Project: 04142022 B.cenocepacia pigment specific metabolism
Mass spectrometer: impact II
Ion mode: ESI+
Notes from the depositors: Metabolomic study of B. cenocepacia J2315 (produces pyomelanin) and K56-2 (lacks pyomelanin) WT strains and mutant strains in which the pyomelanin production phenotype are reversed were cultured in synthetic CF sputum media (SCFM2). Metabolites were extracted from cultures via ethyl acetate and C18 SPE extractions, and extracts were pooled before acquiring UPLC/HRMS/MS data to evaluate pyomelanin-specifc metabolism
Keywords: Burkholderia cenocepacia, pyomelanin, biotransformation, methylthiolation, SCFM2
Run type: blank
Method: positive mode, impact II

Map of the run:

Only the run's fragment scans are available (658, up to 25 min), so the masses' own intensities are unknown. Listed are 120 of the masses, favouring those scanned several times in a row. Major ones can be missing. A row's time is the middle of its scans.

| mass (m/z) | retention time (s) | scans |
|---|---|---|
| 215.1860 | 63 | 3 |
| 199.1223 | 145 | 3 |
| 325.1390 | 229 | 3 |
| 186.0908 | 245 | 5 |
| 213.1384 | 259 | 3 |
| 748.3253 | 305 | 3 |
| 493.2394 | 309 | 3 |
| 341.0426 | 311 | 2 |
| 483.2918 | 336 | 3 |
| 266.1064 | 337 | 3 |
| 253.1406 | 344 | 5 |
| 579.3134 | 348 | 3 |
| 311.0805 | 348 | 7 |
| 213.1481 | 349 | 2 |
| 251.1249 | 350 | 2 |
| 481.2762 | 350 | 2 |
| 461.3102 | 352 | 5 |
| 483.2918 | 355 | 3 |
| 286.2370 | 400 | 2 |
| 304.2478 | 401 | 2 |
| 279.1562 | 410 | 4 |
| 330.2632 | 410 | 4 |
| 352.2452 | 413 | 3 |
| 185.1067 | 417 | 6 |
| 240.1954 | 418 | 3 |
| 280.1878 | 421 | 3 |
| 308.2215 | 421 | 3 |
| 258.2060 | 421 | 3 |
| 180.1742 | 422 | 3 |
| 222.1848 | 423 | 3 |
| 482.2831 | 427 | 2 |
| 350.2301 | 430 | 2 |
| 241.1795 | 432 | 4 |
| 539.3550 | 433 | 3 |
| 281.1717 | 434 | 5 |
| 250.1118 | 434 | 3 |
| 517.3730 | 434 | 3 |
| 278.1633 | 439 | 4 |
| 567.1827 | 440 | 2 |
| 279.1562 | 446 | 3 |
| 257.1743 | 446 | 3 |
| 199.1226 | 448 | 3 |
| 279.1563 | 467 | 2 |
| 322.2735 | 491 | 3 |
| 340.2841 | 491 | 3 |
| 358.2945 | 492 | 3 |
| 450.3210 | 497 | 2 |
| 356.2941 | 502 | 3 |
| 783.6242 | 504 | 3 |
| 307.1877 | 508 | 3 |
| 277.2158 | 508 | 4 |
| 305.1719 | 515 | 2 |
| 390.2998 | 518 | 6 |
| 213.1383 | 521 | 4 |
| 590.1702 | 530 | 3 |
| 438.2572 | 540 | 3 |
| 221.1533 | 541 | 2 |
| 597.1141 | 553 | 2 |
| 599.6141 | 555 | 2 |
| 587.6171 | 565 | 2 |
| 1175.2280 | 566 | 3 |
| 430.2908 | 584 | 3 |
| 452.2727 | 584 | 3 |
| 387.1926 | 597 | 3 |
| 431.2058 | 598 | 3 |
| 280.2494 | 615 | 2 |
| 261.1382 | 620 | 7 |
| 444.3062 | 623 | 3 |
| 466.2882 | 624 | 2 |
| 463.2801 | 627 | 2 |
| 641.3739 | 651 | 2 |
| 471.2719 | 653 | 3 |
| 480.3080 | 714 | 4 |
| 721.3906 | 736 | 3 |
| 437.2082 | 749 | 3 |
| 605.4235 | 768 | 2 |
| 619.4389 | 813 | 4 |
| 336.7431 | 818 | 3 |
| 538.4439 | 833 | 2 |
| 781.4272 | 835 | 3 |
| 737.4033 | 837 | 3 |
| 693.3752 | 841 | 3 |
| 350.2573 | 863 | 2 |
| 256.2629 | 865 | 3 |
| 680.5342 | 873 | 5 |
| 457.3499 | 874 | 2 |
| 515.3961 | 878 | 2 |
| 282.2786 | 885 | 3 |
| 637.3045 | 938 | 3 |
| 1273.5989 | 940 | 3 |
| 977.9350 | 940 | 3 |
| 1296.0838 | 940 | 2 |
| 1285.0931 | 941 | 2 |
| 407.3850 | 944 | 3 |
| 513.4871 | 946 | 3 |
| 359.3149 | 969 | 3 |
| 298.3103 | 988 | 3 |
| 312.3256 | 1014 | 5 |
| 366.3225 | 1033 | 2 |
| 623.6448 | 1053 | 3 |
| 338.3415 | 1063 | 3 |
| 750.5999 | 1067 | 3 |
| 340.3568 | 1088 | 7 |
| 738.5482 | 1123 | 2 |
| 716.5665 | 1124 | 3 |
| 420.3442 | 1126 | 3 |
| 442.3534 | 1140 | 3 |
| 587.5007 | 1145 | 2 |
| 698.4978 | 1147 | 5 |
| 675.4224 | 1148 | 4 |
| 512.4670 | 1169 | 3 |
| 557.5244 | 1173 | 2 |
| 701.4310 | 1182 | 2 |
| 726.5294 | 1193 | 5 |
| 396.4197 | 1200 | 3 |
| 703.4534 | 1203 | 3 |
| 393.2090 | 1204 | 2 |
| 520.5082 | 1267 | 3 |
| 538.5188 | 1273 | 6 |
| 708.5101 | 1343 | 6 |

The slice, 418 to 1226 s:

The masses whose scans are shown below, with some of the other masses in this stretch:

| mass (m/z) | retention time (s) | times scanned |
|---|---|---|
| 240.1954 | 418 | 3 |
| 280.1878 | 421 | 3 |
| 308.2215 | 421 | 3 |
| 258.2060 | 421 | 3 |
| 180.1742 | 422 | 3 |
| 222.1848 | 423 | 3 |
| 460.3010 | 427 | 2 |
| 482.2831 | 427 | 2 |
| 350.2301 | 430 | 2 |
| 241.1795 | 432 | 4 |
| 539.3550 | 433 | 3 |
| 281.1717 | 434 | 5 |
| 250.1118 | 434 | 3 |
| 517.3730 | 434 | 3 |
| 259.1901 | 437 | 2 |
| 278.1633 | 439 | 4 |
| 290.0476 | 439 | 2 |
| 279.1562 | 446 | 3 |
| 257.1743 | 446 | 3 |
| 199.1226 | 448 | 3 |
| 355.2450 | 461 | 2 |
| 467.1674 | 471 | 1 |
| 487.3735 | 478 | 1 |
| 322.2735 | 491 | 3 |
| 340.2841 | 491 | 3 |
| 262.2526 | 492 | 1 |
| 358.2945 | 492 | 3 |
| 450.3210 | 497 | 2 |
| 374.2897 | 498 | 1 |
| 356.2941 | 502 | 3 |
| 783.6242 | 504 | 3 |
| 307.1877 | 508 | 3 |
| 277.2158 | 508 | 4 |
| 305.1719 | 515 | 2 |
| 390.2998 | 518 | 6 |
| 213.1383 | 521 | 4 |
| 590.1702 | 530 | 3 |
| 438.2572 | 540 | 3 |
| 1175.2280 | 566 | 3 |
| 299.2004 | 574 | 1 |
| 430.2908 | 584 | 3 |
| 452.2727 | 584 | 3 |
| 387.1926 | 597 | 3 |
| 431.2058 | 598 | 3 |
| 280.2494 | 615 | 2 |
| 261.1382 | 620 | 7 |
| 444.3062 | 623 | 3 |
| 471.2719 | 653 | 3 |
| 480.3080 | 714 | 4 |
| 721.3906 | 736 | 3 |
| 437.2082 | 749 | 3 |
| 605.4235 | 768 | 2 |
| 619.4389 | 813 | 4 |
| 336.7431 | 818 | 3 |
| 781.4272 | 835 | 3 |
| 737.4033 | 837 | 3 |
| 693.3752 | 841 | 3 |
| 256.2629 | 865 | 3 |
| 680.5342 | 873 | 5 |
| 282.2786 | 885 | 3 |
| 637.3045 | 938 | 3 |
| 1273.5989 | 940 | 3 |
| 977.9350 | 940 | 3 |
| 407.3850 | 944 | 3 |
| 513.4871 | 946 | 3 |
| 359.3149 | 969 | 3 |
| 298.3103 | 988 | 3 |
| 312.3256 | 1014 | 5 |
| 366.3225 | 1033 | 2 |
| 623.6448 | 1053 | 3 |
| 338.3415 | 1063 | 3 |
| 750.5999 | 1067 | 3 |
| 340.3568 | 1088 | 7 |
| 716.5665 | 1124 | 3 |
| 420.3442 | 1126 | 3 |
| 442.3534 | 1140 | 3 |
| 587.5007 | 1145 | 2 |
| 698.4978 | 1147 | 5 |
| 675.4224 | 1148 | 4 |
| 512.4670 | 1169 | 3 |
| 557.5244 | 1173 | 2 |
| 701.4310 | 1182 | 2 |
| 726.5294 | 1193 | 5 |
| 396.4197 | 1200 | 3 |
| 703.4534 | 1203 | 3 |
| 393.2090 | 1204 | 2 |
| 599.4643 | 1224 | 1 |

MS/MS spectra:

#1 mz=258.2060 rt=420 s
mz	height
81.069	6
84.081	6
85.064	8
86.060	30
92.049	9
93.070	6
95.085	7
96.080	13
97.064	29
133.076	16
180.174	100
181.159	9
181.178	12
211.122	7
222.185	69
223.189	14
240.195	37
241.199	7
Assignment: [M+H]+ of Cer 14:1;O2, C14H27NO3. Confidence 0.93.
Fragment ions: 81.069 C6H9+; 84.081 C5H10N+; 85.064 C5H9O+; 86.060 C4H8NO+; 92.049 C6H6N+; 93.070 C7H9+; 95.085 C7H11+; 96.080 C6H10N+; 97.064 C6H9O+; 180.174 C12H22N+; 181.159 C12H21O+; 222.185 C14H24NO+; 240.195 C14H26NO2+

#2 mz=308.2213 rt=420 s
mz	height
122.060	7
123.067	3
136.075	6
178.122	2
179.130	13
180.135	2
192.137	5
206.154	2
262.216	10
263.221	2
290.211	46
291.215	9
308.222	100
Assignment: Likely formula C18H29NO3 ([M+H]+, ion C18H30NO3+). Confidence 1.00. Class: Pyridines and derivatives.
Fragment ions: 122.060 C7H8NO+; 136.075 C8H10NO+; 178.122 C11H16NO+; 179.130 C11H17NO+•; 192.137 C12H18NO+; 262.216 C17H28NO+; 290.211 C18H28NO2+; 308.222 C18H30NO3+ (precursor)

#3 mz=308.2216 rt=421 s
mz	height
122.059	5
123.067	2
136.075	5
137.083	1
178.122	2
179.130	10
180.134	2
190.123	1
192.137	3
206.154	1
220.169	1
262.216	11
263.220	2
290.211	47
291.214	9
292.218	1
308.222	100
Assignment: Likely formula C18H29NO3 ([M+H]+, ion C18H30NO3+). Confidence 1.00.
Fragment ions: 122.059 C7H8NO+; 136.075 C8H10NO+; 178.122 C11H16NO+; 179.130 C11H17NO+•; 192.137 C12H18NO+; 262.216 C17H28NO+; 290.211 C18H28NO2+; 308.222 C18H30NO3+ (precursor)

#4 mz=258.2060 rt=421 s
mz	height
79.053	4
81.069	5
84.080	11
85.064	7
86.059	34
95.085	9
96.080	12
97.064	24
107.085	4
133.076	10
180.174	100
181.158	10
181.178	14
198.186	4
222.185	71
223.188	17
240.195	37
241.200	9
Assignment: [M+H]+ of Cer 14:1;O2, C14H27NO3. Confidence 0.93.
Fragment ions: 81.069 C6H9+; 84.080 C5H10N+; 85.064 C5H9O+; 86.059 C4H8NO+; 95.085 C7H11+; 96.080 C6H10N+; 97.064 C6H9O+; 180.174 C12H22N+; 181.158 C12H21O+; 222.185 C14H24NO+; 240.195 C14H26NO2+

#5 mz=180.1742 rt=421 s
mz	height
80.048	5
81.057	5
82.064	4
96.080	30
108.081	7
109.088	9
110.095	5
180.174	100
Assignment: Ion formula C12H22N+; adduct and structure open. Confidence 1.00.
Fragment ions: 80.048 C5H6N+; 82.064 C5H8N+; 96.080 C6H10N+; 108.081 C7H10N+; 110.095 C7H12N+; 180.174 C12H22N+ (precursor)

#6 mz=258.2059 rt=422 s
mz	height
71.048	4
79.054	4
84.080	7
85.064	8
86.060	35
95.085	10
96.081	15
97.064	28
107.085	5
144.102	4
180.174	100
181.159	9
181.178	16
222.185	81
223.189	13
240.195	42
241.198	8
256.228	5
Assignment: [M+H]+ of Cer 14:1;O2, C14H27NO3. Confidence 0.93.
Fragment ions: 84.080 C5H10N+; 85.064 C5H9O+; 86.060 C4H8NO+; 95.085 C7H11+; 96.081 C6H10N+; 97.064 C6H9O+; 107.085 C8H11+; 180.174 C12H22N+; 222.185 C14H24NO+; 240.195 C14H26NO2+

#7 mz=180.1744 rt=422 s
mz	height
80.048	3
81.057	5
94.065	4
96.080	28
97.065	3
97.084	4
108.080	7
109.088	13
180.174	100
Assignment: Ion formula C12H22N+; adduct and structure open. Confidence 1.00.
Fragment ions: 80.048 C5H6N+; 94.065 C6H8N+; 96.080 C6H10N+; 108.080 C7H10N+; 180.174 C12H22N+ (precursor)

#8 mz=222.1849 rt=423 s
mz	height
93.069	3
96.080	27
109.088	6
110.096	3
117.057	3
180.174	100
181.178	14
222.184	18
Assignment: Comes out with scan 1, and the two masses fit one molecule, C14H27NO3, as [M+H]+ there and [M+H-2H2O]+ here. So this ion is probably C14H24NO+.
Fragment ions: 96.080 C6H10N+; 180.174 C12H22N+; 222.184 C14H24NO+ (precursor)

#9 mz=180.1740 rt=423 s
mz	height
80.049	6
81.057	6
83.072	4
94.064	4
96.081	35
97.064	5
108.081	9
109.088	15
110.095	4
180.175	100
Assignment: Ion formula C12H22N+; adduct and structure open. Confidence 1.00.
Fragment ions: 80.049 C5H6N+; 94.064 C6H8N+; 96.081 C6H10N+; 108.081 C7H10N+; 180.175 C12H22N+ (precursor)

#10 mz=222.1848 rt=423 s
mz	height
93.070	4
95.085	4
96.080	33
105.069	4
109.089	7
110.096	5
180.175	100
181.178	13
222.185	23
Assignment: Appears at about the same time as scan 1, and the two masses fit one molecule, C14H27NO3, as [M+H]+ there and [M+H-2H2O]+ here. The ion is then C14H24NO+.
Fragment ions: 93.070 C7H9+; 96.080 C6H10N+; 110.096 C7H12N+; 180.175 C12H22N+; 222.185 C14H24NO+ (precursor)

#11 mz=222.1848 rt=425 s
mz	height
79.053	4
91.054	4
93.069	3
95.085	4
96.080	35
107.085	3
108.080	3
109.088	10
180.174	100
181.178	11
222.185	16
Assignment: Elutes with scan 1, and the two masses fit one molecule, C14H27NO3, as [M+H]+ there and [M+H-2H2O]+ here. That would make the ion C14H24NO+.
Fragment ions: 96.080 C6H10N+; 180.174 C12H22N+; 222.185 C14H24NO+ (precursor)

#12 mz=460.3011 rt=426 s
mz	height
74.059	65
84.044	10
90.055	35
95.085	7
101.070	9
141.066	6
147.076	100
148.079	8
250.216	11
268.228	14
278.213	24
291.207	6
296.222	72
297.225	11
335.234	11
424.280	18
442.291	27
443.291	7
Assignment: Likely formula C22H41N3O7 ([M+H]+, ion C22H42N3O7+). Confidence 0.94.
Structure candidates for C22H41N3O7 [M+H]+, most likely first: CCCCCCCCCCC(O)CC(=O)NC(C(=O)NCC(=O)NC(C)C(=O)O)C(C)O (in silico) (21%); none of these (79%)
Fragment ions: 74.059 C3H8NO+; 84.044 C4H6NO+; 90.055 C3H8NO2+; 95.085 C7H11+; 101.070 C4H9N2O+; 141.066 C6H9N2O2+; 147.076 C5H11N2O3+; 250.216 C16H28NO+; 296.222 C20H28N2+•; 424.280 C22H38N3O5+; 442.291 C22H40N3O6+

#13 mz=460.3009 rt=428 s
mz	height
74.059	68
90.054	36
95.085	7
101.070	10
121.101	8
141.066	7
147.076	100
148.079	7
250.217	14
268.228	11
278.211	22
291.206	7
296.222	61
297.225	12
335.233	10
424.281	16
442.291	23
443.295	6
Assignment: Likely formula C22H41N3O7 ([M+H]+, ion C22H42N3O7+). Confidence 0.94.
Structure candidates for C22H41N3O7 [M+H]+, most likely first: CCCCCCCCCCC(O)CC(=O)NC(C(=O)NCC(=O)NC(C)C(=O)O)C(C)O (in silico) (21%); none of these (79%)
Fragment ions: 74.059 C3H8NO+; 90.054 C3H8NO2+; 95.085 C7H11+; 101.070 C4H9N2O+; 121.101 C9H13+; 141.066 C6H9N2O2+; 147.076 C5H11N2O3+; 278.211 C17H28NO2+; 296.222 C17H30NO3+

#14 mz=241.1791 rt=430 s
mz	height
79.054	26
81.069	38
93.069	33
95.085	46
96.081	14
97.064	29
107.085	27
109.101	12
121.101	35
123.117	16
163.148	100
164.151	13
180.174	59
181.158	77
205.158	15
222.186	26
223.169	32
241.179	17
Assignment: Ion formula C14H25O3+; adduct and structure open. Confidence 0.97.
Fragment ions: 79.054 C6H7+; 81.069 C6H9+; 93.069 C7H9+; 95.085 C7H11+; 97.064 C6H9O+; 107.085 C8H11+; 109.101 C8H13+; 121.101 C9H13+; 123.117 C9H15+; 163.148 C12H19+; 181.158 C12H21O+; 205.158 C14H21O+; 241.179 C14H25O3+ (precursor)

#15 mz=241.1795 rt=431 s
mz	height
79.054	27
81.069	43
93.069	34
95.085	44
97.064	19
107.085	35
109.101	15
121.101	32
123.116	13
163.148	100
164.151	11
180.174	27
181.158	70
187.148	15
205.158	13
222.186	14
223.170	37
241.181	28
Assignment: Ion formula C14H25O3+; adduct and structure open. Confidence 0.97.
Fragment ions: 79.054 C6H7+; 81.069 C6H9+; 93.069 C7H9+; 95.085 C7H11+; 97.064 C6H9O+; 107.085 C8H11+; 109.101 C8H13+; 121.101 C9H13+; 123.116 C9H15+; 163.148 C12H19+; 181.158 C12H21O+; 187.148 C14H19+; 205.158 C14H21O+; 241.181 C14H25O3+ (precursor)

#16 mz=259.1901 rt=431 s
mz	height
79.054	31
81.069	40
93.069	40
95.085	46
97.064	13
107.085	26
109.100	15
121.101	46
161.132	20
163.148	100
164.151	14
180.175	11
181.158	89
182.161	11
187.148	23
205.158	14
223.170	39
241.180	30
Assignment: Likely formula C14H26O4 ([M+H]+, ion C14H27O4+). Confidence 0.91.
Fragment ions: 79.054 C6H7+; 81.069 C6H9+; 93.069 C7H9+; 95.085 C7H11+; 97.064 C6H9O+; 107.085 C8H11+; 109.100 C8H13+; 121.101 C9H13+; 161.132 C12H17+; 163.148 C12H19+; 181.158 C12H21O+; 187.148 C14H19+; 205.158 C14H21O+; 241.180 C14H25O3+

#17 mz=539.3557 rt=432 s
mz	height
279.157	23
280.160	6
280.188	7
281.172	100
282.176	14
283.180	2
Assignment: Appears at about the same time as scan 16, and together they fit one molecule, C14H26O4, as [M+H]+ there and [2M+Na]+ here. The ion is then C28H52NaO8+.
Fragment ions: 279.157 C16H23O4+; 281.172 C14H26NaO4+

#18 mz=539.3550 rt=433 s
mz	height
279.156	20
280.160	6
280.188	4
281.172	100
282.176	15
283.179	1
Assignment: Elutes with scan 16, and the two masses fit one molecule, C14H26O4, as [M+H]+ there and [2M+Na]+ here. The ion is then C28H52NaO8+.
Fragment ions: 279.156 C14H24NaO4+; 281.172 C14H26NaO4+

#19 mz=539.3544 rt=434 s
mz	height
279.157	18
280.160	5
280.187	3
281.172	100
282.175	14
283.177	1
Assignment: Elutes with scan 16, and together they fit one molecule, C14H26O4, as [M+H]+ there and [2M+Na]+ here. The ion is then C28H52NaO8+.
Fragment ions: 279.157 C14H24NaO4+; 281.172 C14H26NaO4+

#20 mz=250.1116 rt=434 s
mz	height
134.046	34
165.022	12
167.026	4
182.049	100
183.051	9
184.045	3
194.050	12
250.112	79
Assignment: Likely formula C11H15N5S ([M+H]+, ion C11H16N5S+). Confidence 0.98.
Structure candidates for C11H15N5S [M+H]+, most likely first: N-(3-methylbut-2-enyl)-2-methylsulfanyl-7H-purin-6-amine, CSc1nc(NCC=C(C)C)c2[nH]cnc2n1 (34%); none of these (66%)
Fragment ions: 134.046 C5H4N5+; 165.022 C6H5N4S+; 182.049 C6H8N5S+; 194.050 C7H8N5S+; 250.112 C11H16N5S+ (precursor)

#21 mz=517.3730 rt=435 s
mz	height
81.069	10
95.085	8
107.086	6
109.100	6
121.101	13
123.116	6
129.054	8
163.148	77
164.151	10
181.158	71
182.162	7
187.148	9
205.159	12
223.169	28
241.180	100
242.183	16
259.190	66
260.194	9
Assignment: Appears at about the same time as scan 16, and the two masses fit one molecule, C14H26O4, as [M+H]+ there and [2M+H]+ here. That would make the ion C28H53O8+.
Fragment ions: 81.069 C6H9+; 95.085 C7H11+; 107.086 C8H11+; 109.100 C8H13+; 121.101 C9H13+; 123.116 C9H15+; 129.054 C6H9O3+; 163.148 C12H19+; 181.158 C12H21O+; 187.148 C14H19+; 205.159 C14H21O+; 223.169 C14H23O2+; 241.180 C14H25O3+; 259.190 C14H27O4+

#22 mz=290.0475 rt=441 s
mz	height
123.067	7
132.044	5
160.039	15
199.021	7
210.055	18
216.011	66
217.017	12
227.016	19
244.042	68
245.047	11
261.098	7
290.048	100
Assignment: Likely formula C14H11NO4S ([M+H]+, ion C14H12NO4S+). Confidence 0.97. Class: Naphthalenes.
Structure candidates for C14H11NO4S [M+H]+, most likely first: O=C1C2=C(SCCC(C(=O)O)N2)C(=O)c2ccccc21 (in silico) (20%); none of these (80%)
Fragment ions: 132.044 C8H6NO+; 160.039 C9H6NO2+; 199.021 C12H7OS+; 210.055 C13H8NO2+; 216.011 C11H6NO2S+; 244.042 C13H10NO2S+; 290.048 C14H12NO4S+ (precursor)

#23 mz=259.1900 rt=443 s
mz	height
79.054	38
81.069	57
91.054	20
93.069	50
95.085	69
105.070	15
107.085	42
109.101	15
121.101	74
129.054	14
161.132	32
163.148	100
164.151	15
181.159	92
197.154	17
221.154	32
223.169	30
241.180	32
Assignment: Likely formula C14H26O4 ([M+H]+, ion C14H27O4+). Confidence 0.91.
Fragment ions: 79.054 C6H7+; 81.069 C6H9+; 91.054 C7H7+; 93.069 C7H9+; 95.085 C7H11+; 105.070 C8H9+; 107.085 C8H11+; 109.101 C8H13+; 121.101 C9H13+; 129.054 C6H9O3+; 161.132 C12H17+; 163.148 C12H19+; 181.159 C12H21O+; 197.154 C12H21O2+; 223.169 C14H23O2+

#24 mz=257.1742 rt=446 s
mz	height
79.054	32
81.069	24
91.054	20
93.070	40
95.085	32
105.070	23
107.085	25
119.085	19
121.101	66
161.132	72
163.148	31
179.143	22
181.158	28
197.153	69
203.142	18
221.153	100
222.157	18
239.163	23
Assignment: Likely formula C14H24O4 ([M+H]+, ion C14H25O4+). Confidence 0.77.
Fragment ions: 79.054 C6H7+; 81.069 C6H9+; 91.054 C7H7+; 93.070 C7H9+; 95.085 C7H11+; 105.070 C8H9+; 107.085 C8H11+; 119.085 C9H11+; 121.101 C9H13+; 161.132 C12H17+; 163.148 C12H19+; 179.143 C12H19O+; 181.158 C12H21O+; 197.153 C12H21O2+; 203.142 C14H19O+; 221.153 C14H21O2+; 239.163 C14H23O3+

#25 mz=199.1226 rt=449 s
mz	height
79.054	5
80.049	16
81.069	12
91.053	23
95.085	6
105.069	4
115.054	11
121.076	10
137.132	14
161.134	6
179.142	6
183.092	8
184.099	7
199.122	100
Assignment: Likely formula C13H14N2 ([M+H]+, ion C13H15N2+). Confidence 0.88.
Fragment ions: 79.054 C6H7+; 80.049 C5H6N+; 81.069 C6H9+; 91.053 C7H7+; 95.085 C7H11+; 105.069 C8H9+; 115.054 C9H7+; 121.076 C7H9N2+; 184.099 C12H12N2+•; 199.122 C13H15N2+ (precursor)

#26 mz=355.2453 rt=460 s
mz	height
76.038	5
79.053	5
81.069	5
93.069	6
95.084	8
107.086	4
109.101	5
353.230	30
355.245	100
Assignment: By mass alone: 109.101 C8H13+, 107.086 C8H11+, 95.084 C7H11+, 93.069 C7H9+, 81.069 C6H9+, 79.053 C6H7+, 76.038 C2H6NO2+.

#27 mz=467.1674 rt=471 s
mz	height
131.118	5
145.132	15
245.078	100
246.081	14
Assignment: Ion formula C24H28NaO8+; adduct and structure open. Confidence 0.90.
Fragment ions: 245.078 C12H14NaO4+

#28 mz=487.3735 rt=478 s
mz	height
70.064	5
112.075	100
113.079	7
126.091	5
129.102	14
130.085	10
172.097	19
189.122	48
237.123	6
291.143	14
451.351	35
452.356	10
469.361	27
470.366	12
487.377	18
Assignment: Likely formula C26H50N2O6 ([M+H]+, ion C26H51N2O6+). Confidence 0.86.
Fragment ions: 70.064 C4H8N+; 112.075 C6H10NO+; 126.091 C7H12NO+; 129.102 C6H13N2O+; 130.085 C6H12NO2+; 172.097 C8H14NO3+; 189.122 C8H17N2O3+; 237.123 C12H17N2O3+; 451.351 C26H47N2O4+; 469.361 C26H49N2O5+; 487.377 C26H51N2O6+ (precursor)

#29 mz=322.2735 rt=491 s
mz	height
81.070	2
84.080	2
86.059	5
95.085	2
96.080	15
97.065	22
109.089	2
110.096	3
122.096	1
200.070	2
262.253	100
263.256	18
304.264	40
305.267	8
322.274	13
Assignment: Ion formula C20H36NO2+; adduct and structure open. Confidence 1.00.
Fragment ions: 86.059 C4H8NO+; 96.080 C6H10N+; 97.065 C6H9O+; 262.253 C18H32N+; 322.274 C20H36NO2+ (precursor)

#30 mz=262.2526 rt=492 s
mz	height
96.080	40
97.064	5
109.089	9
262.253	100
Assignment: Tentative composition C18H32N+. Another ion of the same compound would help confirm this. Confidence 0.75.
Fragment ions: 96.080 C6H10N+; 262.253 C18H32N+ (precursor)

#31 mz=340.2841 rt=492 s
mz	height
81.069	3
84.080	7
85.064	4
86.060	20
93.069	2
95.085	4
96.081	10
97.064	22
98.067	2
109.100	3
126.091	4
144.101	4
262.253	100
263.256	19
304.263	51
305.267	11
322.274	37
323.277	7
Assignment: Likely formula C20H37NO3 ([M+H]+, ion C20H38NO3+). Confidence 0.90.
Fragment ions: 84.080 C5H10N+; 86.060 C4H8NO+; 96.081 C6H10N+; 97.064 C6H9O+; 262.253 C18H32N+; 304.263 C20H34NO+; 322.274 C20H36NO2+

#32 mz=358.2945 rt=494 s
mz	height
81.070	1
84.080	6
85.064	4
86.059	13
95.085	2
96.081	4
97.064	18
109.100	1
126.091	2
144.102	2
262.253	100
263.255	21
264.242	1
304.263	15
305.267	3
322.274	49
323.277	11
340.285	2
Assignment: Ion formula C20H40NO4+; adduct and structure open. Confidence 0.99.
Fragment ions: 84.080 C5H10N+; 86.059 C4H8NO+; 96.081 C6H10N+; 97.064 C6H9O+; 262.253 C18H32N+; 304.263 C20H34NO+; 322.274 C20H36NO2+

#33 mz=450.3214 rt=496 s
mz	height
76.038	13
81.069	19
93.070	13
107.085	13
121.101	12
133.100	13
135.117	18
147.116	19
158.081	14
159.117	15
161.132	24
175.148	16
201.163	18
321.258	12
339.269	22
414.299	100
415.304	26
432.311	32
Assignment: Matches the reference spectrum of Glycoursodeoxycholic acid. Formula C26H43NO5, ion [M+H]+, structure C(=O)(CCC(C)C1CCC2C3C(O)CC4CC(O)CCC4(C)C3CCC12C)NCC(=O)O. The spectrum does not separate it from glycodeoxycholic acid (CC(CCC(=O)NCC(=O)O)C1CCC2C3CCC4CC(O)CCC4(C)C3CC(O)C12C).
Fragment ions: 76.038 C2H6NO2+; 81.069 C6H9+; 93.070 C7H9+; 107.085 C8H11+; 121.101 C9H13+; 133.100 C10H13+; 135.117 C10H15+; 147.116 C11H15+; 158.081 C7H12NO3+; 159.117 C12H15+; 161.132 C12H17+; 175.148 C13H19+; 201.163 C15H21+; 414.299 C26H40NO3+; 432.311 C26H42NO4+

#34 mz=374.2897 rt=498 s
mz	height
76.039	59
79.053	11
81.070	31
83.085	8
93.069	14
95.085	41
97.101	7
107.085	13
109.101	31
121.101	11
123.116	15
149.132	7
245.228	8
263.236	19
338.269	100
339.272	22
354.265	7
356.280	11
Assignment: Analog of glycodeoxycholic acid (CC(CCC(=O)NCC(=O)O)C1CCC2C3CCC4CC(O)CCC4(C)C3CC(O)C12C); mass difference -76.0313, -C6H4. 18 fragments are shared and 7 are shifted. Likely C20H39NO5, observed as [M+H]+. The scaffold is a hypothesis.
Fragment ions: 76.039 C2H6NO2+; 79.053 C6H7+; 81.070 C6H9+; 83.085 C6H11+; 93.069 C7H9+; 95.085 C7H11+; 97.101 C7H13+; 107.085 C8H11+; 109.101 C8H13+; 121.101 C9H13+; 123.116 C9H15+; 149.132 C11H17+; 263.236 C18H31O+; 338.269 C20H36NO3+

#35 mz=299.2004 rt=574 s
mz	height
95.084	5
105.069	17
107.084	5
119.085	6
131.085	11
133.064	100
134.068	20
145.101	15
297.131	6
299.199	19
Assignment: Likely formula C20H26O2 ([M+H]+, ion C20H27O2+). Confidence 0.80.
Structure candidates for C20H26O2 [M+H]+, most likely first: Cyclodiol, CC12CCC3c4ccc(O)cc4CCC3C13CCC2(O)CC3 (8%); C#CC1CC2C(=CC1=O)CCC1C2CCC2(C)C(O)CCC12 (7%); 4-oxoretinal, CC(C=CC=C(C)C=CC1=C(C)C(=O)CCC1(C)C)=CC=O (6%); none of these (79%)
Fragment ions: 95.084 C7H11+; 105.069 C8H9+; 119.085 C9H11+; 131.085 C10H11+; 133.064 C9H9O+; 145.101 C11H13+; 299.199 C20H27O2+ (precursor)

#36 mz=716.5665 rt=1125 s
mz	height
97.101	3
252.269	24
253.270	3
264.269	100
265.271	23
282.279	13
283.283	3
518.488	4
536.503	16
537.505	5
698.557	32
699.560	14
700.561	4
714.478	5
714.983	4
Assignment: Ion formula C40H78NO9+; adduct and structure open. This scan alone may not settle the call.

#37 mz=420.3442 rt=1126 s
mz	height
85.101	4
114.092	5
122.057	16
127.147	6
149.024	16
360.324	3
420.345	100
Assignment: By mass alone: 127.147 C9H19+, 85.101 C6H13+.

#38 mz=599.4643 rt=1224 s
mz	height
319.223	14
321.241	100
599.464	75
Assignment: Tentative composition C36H64NaO5+. Confidence 0.73.
Fragment ions: 319.223 C18H32NaO3+; 321.241 C20H33O3+; 599.464 C36H64NaO5+ (precursor)

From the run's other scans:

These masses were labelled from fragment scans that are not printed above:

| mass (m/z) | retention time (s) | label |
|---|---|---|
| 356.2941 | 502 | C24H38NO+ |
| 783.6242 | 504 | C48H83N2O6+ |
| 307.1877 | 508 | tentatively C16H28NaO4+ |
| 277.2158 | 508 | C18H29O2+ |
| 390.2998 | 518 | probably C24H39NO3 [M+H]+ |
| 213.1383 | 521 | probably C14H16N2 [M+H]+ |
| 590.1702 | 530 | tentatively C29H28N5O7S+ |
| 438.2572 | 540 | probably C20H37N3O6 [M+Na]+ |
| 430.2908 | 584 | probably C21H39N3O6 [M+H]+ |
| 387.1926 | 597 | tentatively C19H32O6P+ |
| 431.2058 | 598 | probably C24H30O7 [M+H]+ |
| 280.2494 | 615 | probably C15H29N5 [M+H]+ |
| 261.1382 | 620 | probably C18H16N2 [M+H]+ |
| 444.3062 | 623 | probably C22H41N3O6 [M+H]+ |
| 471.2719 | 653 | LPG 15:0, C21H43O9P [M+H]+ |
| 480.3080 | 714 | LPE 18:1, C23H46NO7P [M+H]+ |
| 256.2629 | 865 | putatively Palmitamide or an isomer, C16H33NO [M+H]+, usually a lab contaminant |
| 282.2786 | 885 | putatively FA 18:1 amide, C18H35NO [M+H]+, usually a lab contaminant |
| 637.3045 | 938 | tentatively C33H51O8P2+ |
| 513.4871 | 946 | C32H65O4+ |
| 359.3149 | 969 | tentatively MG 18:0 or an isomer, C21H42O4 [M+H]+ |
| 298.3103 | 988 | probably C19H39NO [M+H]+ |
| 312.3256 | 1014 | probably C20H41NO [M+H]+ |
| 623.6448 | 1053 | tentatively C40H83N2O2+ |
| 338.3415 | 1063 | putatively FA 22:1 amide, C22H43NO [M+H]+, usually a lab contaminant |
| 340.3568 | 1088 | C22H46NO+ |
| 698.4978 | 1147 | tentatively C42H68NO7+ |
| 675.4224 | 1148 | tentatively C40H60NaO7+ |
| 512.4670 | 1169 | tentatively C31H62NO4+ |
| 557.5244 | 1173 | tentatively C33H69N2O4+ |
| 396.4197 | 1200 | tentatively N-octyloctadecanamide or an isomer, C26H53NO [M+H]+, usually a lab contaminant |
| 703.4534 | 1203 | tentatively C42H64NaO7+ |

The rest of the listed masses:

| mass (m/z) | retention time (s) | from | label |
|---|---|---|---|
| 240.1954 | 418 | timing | probably [M+H-H2O]+ of the molecule that gives 258.2060 (Cer 14:1;O2) |
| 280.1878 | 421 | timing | probably [M+Na]+ of the molecule that gives 258.2060 (Cer 14:1;O2) |
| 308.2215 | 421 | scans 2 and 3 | probably C18H29NO3 [M+H]+ |
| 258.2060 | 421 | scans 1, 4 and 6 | Cer 14:1;O2, C14H27NO3 [M+H]+ |
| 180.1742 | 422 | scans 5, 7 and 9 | C12H22N+ |
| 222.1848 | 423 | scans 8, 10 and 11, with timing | probably [M+H-2H2O]+ of the molecule that gives 258.2060 (Cer 14:1;O2) |
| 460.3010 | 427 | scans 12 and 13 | probably C22H41N3O7 [M+H]+ |
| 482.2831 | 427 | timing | probably [M+Na]+ of the molecule that gives 460.3010 (C22H41N3O7) |
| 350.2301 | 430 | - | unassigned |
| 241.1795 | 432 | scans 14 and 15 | C14H25O3+ |
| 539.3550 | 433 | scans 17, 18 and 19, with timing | probably [2M+Na]+ of the molecule that gives 259.1901 (C14H26O4) |
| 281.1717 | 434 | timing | probably [M+Na]+ of the molecule that gives 259.1901 (C14H26O4) |
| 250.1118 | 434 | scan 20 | probably C11H15N5S [M+H]+ |
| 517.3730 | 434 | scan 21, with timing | probably [2M+H]+ of the molecule that gives 259.1901 (C14H26O4) |
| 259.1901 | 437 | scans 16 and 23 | probably C14H26O4 [M+H]+ |
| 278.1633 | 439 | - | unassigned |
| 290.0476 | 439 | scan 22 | probably C14H11NO4S [M+H]+ |
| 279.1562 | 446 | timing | probably [M+Na]+ of the molecule that gives 257.1743 (C14H24O4) |
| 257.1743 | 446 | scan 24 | probably C14H24O4 [M+H]+ |
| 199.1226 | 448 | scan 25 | probably C13H14N2 [M+H]+ |
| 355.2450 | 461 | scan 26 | unassigned |
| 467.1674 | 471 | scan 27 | C24H28NaO8+ |
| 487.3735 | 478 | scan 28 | probably C26H50N2O6 [M+H]+ |
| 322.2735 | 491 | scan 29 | C20H36NO2+ |
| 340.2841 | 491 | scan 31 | probably C20H37NO3 [M+H]+ |
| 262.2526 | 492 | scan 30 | tentatively C18H32N+ |
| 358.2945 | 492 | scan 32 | C20H40NO4+ |
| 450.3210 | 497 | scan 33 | putatively Glycoursodeoxycholic acid or an isomer, C26H43NO5 [M+H]+ |
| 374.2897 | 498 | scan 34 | probably C20H39NO5 [M+H]+ |
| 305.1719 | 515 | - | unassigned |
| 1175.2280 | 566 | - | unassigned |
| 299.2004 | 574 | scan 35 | probably C20H26O2 [M+H]+ |
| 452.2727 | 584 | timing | probably [M+Na]+ of the molecule that gives 430.2908 (C21H39N3O6) |
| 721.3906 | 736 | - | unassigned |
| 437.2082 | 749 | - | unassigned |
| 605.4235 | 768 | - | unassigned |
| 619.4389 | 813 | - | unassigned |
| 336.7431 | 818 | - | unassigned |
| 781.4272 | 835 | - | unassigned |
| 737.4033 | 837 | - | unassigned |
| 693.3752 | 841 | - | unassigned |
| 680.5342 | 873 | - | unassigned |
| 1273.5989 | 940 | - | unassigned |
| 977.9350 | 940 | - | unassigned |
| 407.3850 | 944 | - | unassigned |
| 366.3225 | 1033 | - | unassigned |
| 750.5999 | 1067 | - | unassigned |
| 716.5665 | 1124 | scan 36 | probably C40H78NO9+ |
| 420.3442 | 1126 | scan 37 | unassigned |
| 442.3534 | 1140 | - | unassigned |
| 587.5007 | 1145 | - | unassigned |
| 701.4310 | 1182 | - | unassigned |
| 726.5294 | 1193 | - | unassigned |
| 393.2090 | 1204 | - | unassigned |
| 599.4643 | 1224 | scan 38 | tentatively C36H64NaO5+ |

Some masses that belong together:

- At 421 s, 4 masses probably come from one molecule, Cer 14:1;O2 (C14H27NO3): 258.2060 [M+H]+, 280.1878 [M+Na]+, 240.1954 [M+H-H2O]+ and 222.1848 [M+H-2H2O]+.
- At 427 s, 2 masses probably come from one molecule, C22H41N3O7: 460.3010 [M+H]+ and 482.2831 [M+Na]+.
- At 437 s, 4 masses probably come from one molecule, C14H26O4: 259.1901 [M+H]+, 281.1717 [M+Na]+, 517.3730 [2M+H]+ and 539.3550 [2M+Na]+.
- At 446 s, 2 masses probably come from one molecule, C14H24O4: 257.1743 [M+H]+ and 279.1562 [M+Na]+.
- At 584 s, 2 masses probably come from one molecule, C21H39N3O6: 430.2908 [M+H]+ and 452.2727 [M+Na]+.